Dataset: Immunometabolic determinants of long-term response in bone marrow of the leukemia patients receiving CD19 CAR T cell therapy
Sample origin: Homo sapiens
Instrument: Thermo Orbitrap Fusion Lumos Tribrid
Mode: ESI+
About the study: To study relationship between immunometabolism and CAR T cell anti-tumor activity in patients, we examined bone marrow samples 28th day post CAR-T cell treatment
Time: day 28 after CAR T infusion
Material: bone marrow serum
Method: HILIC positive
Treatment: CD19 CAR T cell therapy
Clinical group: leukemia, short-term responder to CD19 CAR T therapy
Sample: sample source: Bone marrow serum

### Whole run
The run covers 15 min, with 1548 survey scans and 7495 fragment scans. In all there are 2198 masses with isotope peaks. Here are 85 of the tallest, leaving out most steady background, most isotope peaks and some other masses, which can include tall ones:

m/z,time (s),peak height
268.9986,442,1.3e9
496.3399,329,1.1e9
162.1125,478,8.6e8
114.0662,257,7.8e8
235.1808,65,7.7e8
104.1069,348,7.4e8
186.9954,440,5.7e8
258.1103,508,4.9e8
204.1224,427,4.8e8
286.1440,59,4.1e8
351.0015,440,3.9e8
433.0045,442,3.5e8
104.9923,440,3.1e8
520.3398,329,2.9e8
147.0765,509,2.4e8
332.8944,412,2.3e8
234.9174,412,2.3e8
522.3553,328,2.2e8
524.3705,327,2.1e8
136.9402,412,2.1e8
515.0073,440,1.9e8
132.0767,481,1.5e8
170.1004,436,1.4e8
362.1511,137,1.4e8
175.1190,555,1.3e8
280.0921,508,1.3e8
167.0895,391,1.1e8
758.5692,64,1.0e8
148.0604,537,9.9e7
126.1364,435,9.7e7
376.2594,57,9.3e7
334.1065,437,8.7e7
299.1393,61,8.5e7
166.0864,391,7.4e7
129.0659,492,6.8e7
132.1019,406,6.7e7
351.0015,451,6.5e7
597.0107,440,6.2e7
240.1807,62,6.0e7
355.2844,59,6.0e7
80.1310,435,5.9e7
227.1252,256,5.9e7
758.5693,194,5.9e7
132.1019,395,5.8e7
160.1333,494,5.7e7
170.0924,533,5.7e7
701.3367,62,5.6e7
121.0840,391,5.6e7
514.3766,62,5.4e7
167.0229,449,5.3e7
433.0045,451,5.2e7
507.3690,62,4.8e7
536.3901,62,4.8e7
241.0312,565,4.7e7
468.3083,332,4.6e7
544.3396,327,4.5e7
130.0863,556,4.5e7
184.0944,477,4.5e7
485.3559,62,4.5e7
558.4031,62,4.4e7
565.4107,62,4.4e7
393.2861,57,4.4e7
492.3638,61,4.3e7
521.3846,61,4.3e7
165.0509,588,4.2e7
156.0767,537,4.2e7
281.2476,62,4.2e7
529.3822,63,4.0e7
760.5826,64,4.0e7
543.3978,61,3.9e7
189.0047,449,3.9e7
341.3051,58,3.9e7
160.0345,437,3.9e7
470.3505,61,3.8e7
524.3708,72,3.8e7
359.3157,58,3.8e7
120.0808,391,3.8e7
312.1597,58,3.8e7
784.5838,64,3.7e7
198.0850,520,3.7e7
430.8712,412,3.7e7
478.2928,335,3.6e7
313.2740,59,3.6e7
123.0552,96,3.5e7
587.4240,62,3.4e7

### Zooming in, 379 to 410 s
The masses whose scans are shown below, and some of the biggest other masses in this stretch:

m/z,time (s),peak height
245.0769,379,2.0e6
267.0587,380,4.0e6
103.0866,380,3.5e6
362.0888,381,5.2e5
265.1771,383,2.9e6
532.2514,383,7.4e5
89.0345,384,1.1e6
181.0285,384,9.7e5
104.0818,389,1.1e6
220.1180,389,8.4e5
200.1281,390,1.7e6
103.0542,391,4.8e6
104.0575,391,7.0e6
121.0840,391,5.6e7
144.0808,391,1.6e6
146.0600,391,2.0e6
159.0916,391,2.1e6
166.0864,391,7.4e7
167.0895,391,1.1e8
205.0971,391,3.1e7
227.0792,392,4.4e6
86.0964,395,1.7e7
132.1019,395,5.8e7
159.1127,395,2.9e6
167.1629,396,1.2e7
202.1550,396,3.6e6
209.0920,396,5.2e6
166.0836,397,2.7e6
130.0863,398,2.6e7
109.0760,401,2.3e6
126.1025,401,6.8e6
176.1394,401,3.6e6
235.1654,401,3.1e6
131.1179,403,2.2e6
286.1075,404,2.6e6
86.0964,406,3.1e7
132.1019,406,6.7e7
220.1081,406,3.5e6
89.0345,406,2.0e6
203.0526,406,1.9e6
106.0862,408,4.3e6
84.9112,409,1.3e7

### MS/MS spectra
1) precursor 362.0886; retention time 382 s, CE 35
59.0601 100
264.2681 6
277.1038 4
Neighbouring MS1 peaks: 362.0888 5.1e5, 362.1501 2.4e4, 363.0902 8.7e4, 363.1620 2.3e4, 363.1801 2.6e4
Formula candidates: C18H12N5O4+, score 0.28. Small ions: 59.0601 C2H7N2+.

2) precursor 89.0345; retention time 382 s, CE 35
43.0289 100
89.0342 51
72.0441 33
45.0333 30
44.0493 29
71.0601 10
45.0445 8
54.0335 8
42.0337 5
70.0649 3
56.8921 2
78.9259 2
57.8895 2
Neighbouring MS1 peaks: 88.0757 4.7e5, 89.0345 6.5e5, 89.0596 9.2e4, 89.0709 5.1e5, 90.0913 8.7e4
Likely formula C2H4N2O2 ([M+H]+, ion C2H5N2O2+). The spectrum may be mixed.

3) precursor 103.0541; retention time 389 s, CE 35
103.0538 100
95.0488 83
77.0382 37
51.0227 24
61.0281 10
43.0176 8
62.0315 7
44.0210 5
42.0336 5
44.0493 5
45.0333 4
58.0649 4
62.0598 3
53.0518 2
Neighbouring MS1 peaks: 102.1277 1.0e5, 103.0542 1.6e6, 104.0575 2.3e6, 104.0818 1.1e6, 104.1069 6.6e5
Small ions: 77.0382 C6H5+, 51.0227 C4H3+.

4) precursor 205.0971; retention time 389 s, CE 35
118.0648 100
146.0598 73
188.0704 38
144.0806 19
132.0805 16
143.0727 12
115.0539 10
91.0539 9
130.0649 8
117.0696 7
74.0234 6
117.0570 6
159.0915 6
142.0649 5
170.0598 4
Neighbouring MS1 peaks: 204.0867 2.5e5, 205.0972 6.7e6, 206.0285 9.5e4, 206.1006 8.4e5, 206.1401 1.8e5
Likely formula C11H12N2O2 ([M+H]+, ion C11H13N2O2+). Estimated probability 0.99. Likely class: Indoles and derivatives.
Peak assignments:
  188.0704 C11H10NO2+ (loss of NH3)
  170.0598 C11H8NO+ (loss of H2O + NH3)
  159.0915 C10H11N2+ (loss of CH2O2)
  146.0598 C9H8NO+ (loss of C2H5NO)
  144.0806 C10H10N+ (loss of CH3NO2)
  143.0727 C10H9N+•
  142.0649 C10H8N+ (loss of CH5NO2)
  132.0805 C9H10N+ (loss of C2H3NO2)
  130.0649 C9H8N+ (loss of C2H5NO2)
  118.0648 C8H8N+ (loss of C3H5NO2)
  117.0696 C9H9+ (loss of C2H4N2O2)
  115.0539 C9H7+ (loss of C2H6N2O2)
  91.0539 C7H7+ (loss of C4H6N2O2)
  74.0234 C2H4NO2+ (loss of C9H9N)

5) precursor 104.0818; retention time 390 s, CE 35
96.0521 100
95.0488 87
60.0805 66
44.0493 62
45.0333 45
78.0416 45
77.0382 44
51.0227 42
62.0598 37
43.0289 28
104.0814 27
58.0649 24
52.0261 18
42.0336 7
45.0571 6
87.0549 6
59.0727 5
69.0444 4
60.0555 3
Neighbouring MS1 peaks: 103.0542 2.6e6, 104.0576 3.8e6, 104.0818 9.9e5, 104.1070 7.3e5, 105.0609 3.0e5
Tentative composition C3H10N3O+. The call may need more than this one scan. The spectrum may be mixed.

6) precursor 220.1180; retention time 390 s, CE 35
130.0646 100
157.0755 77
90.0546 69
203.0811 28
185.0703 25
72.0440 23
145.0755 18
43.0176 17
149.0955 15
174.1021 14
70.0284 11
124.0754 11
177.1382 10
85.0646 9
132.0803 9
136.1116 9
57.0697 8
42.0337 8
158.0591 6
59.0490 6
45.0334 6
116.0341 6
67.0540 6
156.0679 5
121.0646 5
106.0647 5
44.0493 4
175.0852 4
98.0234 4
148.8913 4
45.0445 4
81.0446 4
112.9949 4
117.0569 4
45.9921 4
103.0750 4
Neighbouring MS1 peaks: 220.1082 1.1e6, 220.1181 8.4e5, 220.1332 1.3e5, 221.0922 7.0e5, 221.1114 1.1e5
Tentatively pantothenic acid, CC(C)(CO)C(O)C(=O)NCCC(=O)O (C9H17NO5, [M+H]+). Estimated probability 0.53. The spectrum may be mixed.
Peak assignments:
  130.0646 C9H8N+
  124.0754 C7H10NO+
  121.0646 C8H9O+
  116.0341 C4H6NO3+ (loss of C5H12O2)
  106.0647 C7H8N+
  98.0234 C4H4NO2+
  90.0546 C3H8NO2+ (loss of C6H10O3)
  85.0646 C5H9O+ (loss of C4H9NO4)
  72.0440 C3H6NO+ (loss of C6H12O4)
  70.0284 C3H4NO+ (loss of C6H14O4)
  67.0540 C5H7+ (loss of C4H11NO5)
  59.0490 C3H7O+ (loss of C6H11NO4)
  57.0697 C4H9+ (loss of C5H9NO5)
  45.0334 C2H5O+ (loss of C7H13NO4)
  44.0493 C2H6N+ (loss of C7H12O5)
  43.0176 C2H3O+ (loss of C7H15NO4)
  42.0337 C2H4N+ (loss of C7H14O5)
Structure candidates for C9H17NO5 [M+H]+, most likely first:
  0.53 pantothenic acid, CC(C)(CO)C(O)C(=O)NCCC(=O)O
  0.08 3-[(2,4-dihydroxy-4-methylpentanoyl)amino]propanoic acid, CC(C)(O)CC(O)C(=O)NCCC(=O)O
  0.05 3-[(3,5-dihydroxy-3-methylpentanoyl)amino]propanoic acid, CC(O)(CCO)CC(=O)NCCC(=O)O
  0.03 3-[(2,5-dihydroxy-4-methylpentanoyl)amino]propanoic acid, CC(CO)CC(O)C(=O)NCCC(=O)O
  0.31 none of these

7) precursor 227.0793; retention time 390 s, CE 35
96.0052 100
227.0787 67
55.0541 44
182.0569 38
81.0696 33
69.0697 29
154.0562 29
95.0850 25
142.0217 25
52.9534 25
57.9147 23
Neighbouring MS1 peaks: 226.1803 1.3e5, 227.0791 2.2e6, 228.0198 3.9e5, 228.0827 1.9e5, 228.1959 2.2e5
Comes out with scan 4, and together they fit one molecule, C11H12N2O2, as [M+H]+ there and [M+Na]+ here. Tentatively Tryptophan, NC(Cc1c[nH]c2ccccc12)C(=O)O or a related isomer (C11H12N2O2, [M+Na]+). A better scan would help confirm this. Estimated probability 0.52.
Peak assignments:
  227.0787 C11H12N2NaO2+ precursor
  182.0569 C10H9NNaO+ (loss of CH3NO)
  96.0052 C2H3NNaO2+ (loss of C9H9N)
  95.0850 C7H11+ (loss of C4HN2NaO2)
  81.0696 C6H9+ (loss of C5H3N2NaO2)
  69.0697 C5H9+ (loss of C6H3N2NaO2)
  55.0541 C4H7+ (loss of C7H5N2NaO2)
Structure candidates for C11H12N2O2 [M+Na]+, most likely first:
  0.27 Tryptophan, NC(Cc1c[nH]c2ccccc12)C(=O)O
  0.73 none of these

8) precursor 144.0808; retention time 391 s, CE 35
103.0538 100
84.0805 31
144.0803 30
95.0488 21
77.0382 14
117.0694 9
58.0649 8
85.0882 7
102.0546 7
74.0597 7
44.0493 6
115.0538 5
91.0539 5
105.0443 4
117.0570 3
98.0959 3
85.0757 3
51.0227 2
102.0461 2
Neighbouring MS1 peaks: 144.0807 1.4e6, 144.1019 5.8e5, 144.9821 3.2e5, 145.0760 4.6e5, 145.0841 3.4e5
Elutes with scan 4, whose fragments include this mass, so it may be a piece broken off in the ion source. Going by this scan only: The ion is C10H10N+. May be an in-source fragment. Estimated probability 1.00.
Peak assignments:
  144.0803 C10H10N+ precursor
  117.0694 C9H9+ (loss of HCN)
  115.0538 C9H7+ (loss of CH3N)
  103.0538 C8H7+ (loss of C2H3N)
  91.0539 C7H7+ (loss of C3H3N)
  77.0382 C6H5+ (loss of C4H5N)
  44.0493 C2H6N+ (loss of C8H4)

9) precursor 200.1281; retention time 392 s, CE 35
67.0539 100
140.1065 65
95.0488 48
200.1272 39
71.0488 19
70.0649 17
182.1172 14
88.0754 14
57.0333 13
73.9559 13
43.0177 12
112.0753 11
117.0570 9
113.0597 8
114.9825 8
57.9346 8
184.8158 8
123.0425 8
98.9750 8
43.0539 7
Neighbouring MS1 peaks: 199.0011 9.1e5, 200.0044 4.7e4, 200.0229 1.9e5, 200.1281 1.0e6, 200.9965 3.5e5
Likely formula C10H17NO3 ([M+H]+, ion C10H18NO3+). Estimated probability 0.98.
Peak assignments:
  200.1272 C10H18NO3+ precursor
  182.1172 C10H16NO2+ (loss of H2O)
  140.1065 C8H14NO+ (loss of C2H4O2)
  113.0597 C6H9O2+ (loss of C4H9NO)
  112.0753 C6H10NO+ (loss of C4H8O2)
  95.0488 C6H7O+ (loss of C4H11NO2)
  88.0754 C4H10NO+ (loss of C6H8O2)
  71.0488 C4H7O+ (loss of C6H11NO2)
  70.0649 C4H8N+ (loss of C6H10O3)
  67.0539 C5H7+ (loss of C5H11NO3)
  57.0333 C3H5O+ (loss of C7H13NO2)
  43.0539 C3H7+ (loss of C7H11NO3)
  43.0177 C2H3O+ (loss of C8H15NO2)
Structure candidates for C10H17NO3 [M+H]+, most likely first:
  0.33 2-(1-morpholin-4-ylcyclobutyl)acetic acid, O=C(O)CC1(N2CCOCC2)CCC1
  0.67 none of these

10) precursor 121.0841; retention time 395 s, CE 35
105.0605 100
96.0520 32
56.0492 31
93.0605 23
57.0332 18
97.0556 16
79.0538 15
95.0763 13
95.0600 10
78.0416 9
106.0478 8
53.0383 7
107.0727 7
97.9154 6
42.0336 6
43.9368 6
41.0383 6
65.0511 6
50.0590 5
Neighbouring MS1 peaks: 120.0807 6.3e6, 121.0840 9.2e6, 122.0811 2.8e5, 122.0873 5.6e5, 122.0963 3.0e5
Tentative composition C8H10N+. What was isolated is the M+1 isotope of that ion.

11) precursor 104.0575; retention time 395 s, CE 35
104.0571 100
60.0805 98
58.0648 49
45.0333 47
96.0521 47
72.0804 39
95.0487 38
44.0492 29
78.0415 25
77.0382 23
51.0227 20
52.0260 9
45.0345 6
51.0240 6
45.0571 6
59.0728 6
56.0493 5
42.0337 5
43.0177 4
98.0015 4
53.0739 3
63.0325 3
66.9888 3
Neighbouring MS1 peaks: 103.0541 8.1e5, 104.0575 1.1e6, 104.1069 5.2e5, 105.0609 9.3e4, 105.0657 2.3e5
The ion is C8H7+. What was isolated is the M+1 isotope of that ion.

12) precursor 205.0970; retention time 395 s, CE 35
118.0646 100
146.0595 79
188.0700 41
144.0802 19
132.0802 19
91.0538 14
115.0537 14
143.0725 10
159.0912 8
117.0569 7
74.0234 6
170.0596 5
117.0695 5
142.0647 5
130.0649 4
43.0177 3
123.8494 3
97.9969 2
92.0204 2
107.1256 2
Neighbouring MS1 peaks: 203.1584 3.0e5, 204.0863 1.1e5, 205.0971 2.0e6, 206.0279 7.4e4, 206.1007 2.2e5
Comes out with scan 7, and the two masses fit one molecule, C11H12N2O2, as [M+Na]+ there and [M+H]+ here. So this ion is probably C11H13N2O2+.
Peak assignments:
  188.0700 C11H10NO2+ (loss of NH3)
  170.0596 C11H8NO+ (loss of H2O + NH3)
  159.0912 C10H11N2+ (loss of CH2O2)
  146.0595 C9H8NO+ (loss of C2H5NO)
  144.0802 C10H10N+ (loss of CH3NO2)
  143.0725 C10H9N+•
  142.0647 C10H8N+ (loss of CH5NO2)
  132.0802 C9H10N+ (loss of C2H3NO2)
  130.0649 C9H8N+ (loss of C2H5NO2)
  118.0646 C8H8N+ (loss of C3H5NO2)
  117.0695 C9H9+ (loss of C2H4N2O2)
  115.0537 C9H7+ (loss of C2H6N2O2)
  91.0538 C7H7+ (loss of C4H6N2O2)
  74.0234 C2H4NO2+ (loss of C9H9N)

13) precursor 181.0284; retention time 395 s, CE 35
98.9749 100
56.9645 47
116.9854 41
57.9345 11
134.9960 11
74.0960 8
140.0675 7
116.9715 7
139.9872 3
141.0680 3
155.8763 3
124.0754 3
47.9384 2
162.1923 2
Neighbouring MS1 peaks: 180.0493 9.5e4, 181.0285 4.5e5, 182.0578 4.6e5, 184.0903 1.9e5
Likely inorganic or metal-containing ion. Estimated probability 0.80.

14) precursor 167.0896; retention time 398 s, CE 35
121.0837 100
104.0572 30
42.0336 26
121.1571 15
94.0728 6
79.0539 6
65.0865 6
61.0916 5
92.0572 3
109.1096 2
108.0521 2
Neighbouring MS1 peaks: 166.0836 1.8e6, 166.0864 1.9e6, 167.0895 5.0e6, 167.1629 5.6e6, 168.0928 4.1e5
The ion is C9H12NO2+. What was isolated is the M+1 isotope of that ion. The spectrum may be mixed.

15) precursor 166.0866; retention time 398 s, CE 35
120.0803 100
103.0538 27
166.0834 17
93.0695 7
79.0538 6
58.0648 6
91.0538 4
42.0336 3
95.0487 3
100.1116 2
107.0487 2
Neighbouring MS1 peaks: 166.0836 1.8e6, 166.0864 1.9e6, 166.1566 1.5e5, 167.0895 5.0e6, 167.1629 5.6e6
Putatively Phenylalanine (C9H11NO2, [M+H]+): NC(Cc1ccccc1)C(=O)O.
Peak assignments:
  120.0803 C8H10N+ phenylalanine immonium
  107.0487 C7H7O+ (loss of C2H5NO)
  103.0538 C8H7+ (loss of CH5NO2)
  95.0487 C6H7O+ (loss of C3H5NO)
  93.0695 C7H9+ from *Cc1ccccc1
  91.0538 C7H7+ benzyl/tropylium
  79.0538 C6H7+ from *c1ccccc1

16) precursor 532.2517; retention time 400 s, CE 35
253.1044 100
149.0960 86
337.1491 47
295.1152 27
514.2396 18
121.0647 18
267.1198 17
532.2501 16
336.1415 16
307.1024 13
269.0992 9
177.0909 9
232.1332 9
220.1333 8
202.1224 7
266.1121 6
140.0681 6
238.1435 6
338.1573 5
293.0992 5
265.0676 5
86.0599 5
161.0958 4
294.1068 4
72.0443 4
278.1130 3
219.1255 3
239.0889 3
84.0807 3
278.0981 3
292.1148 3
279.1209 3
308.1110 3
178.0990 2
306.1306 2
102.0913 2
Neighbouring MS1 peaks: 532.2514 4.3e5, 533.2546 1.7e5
Losses from the precursor: H2O to 514.2396. Small ions: 149.0960 C10H13O+, 121.0647 C8H9O+.

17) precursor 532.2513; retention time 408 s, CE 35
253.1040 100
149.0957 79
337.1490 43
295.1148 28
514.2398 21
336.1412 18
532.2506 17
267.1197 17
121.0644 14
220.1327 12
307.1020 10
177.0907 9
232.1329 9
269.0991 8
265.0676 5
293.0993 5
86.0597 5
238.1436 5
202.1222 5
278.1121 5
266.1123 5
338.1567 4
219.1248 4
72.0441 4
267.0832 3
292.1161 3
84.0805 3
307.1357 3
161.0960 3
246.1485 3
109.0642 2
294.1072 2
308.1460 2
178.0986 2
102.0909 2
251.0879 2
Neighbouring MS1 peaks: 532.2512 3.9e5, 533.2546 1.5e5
Formula candidates: C26H39NNaO9+, score 0.82. Top candidate: [M+Na]+ of C26H39NO9. If C26H39NNaO9+: assigned product ions: 514.2398 C26H37NNaO8+, 338.1567 C15H25NNaO6+, 337.1490 C14H25O9+, 336.1412 C15H23NNaO6+, 307.1020 C12H19O9+, 295.1148 C13H20NaO6+, 293.0993 C13H18NaO6+, 269.0991 C11H18NaO6+, 267.1197 C12H20NaO5+, 265.0676 C11H14NaO6+, 253.1040 C11H18NaO5+, 238.1436 C13H20NO3+, 232.1329 C14H18NO2+, 220.1327 C13H18NO2+, 202.1222 C13H16NO+, 177.0907 C11H13O2+, 149.0957 C10H13O+, 121.0644 C8H9O+, 86.0597 C4H8NO+. Losses from the precursor: H2O to 514.2398.

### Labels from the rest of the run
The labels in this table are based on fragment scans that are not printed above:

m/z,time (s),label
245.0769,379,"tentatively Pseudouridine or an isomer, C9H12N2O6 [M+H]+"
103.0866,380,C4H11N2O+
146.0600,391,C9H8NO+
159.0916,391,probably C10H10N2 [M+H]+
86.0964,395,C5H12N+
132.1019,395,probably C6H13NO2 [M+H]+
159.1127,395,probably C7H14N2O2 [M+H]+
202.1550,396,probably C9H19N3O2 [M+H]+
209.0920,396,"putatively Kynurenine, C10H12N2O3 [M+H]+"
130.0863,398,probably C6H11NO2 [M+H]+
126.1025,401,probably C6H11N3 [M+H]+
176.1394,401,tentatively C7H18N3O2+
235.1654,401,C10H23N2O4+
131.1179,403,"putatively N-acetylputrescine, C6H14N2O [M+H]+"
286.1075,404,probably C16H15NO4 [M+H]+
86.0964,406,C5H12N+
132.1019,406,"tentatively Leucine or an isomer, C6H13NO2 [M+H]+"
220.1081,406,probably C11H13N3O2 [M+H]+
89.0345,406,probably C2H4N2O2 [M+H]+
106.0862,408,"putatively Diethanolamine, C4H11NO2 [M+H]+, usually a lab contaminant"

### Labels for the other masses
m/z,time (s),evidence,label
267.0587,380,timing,probably [M+Na]+ of the molecule that gives 245.0769 (tentatively Pseudouridine or an isomer)
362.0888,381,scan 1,not assigned
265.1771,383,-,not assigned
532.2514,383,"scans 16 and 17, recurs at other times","not assigned (perhaps background, or a peak's tail)"
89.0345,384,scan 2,probably C2H4N2O2 [M+H]+ (the spectrum may be mixed)
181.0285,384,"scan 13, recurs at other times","probably an inorganic or metal-containing ion (perhaps background, or a peak's tail)"
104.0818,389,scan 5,tentatively C3H10N3O+ (the spectrum may be mixed)
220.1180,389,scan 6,"tentatively pantothenic acid, C9H17NO5 [M+H]+ (the spectrum may be mixed)"
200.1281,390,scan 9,probably C10H17NO3 [M+H]+
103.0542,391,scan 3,not assigned
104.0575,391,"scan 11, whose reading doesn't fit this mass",not assigned
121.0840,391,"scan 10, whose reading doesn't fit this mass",not assigned
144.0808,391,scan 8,C10H10N+
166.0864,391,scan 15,"putatively Phenylalanine, C9H11NO2 [M+H]+"
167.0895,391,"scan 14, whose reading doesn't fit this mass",not assigned
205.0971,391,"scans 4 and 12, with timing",probably [M+H]+ of the molecule that gives 227.0792 (tentatively Tryptophan or an isomer)
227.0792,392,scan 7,"tentatively Tryptophan or an isomer, C11H12N2O2 [M+Na]+"
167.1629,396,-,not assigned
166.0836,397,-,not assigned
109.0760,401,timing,probably [M+H-NH3]+ of the molecule that gives 126.1025 (C6H11N3)
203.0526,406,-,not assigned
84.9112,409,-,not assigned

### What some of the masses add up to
- At 379 s, 2 masses probably come from one molecule, tentatively Pseudouridine or an isomer (C9H12N2O6): 245.0769 [M+H]+ and 267.0587 [M+Na]+.
- At 392 s, 2 masses probably come from one molecule, tentatively Tryptophan or an isomer (C11H12N2O2): 227.0792 [M+Na]+ and 205.0971 [M+H]+.
- At 401 s, 2 masses probably come from one molecule, C6H11N3: 126.1025 [M+H]+ and 109.0760 [M+H-NH3]+.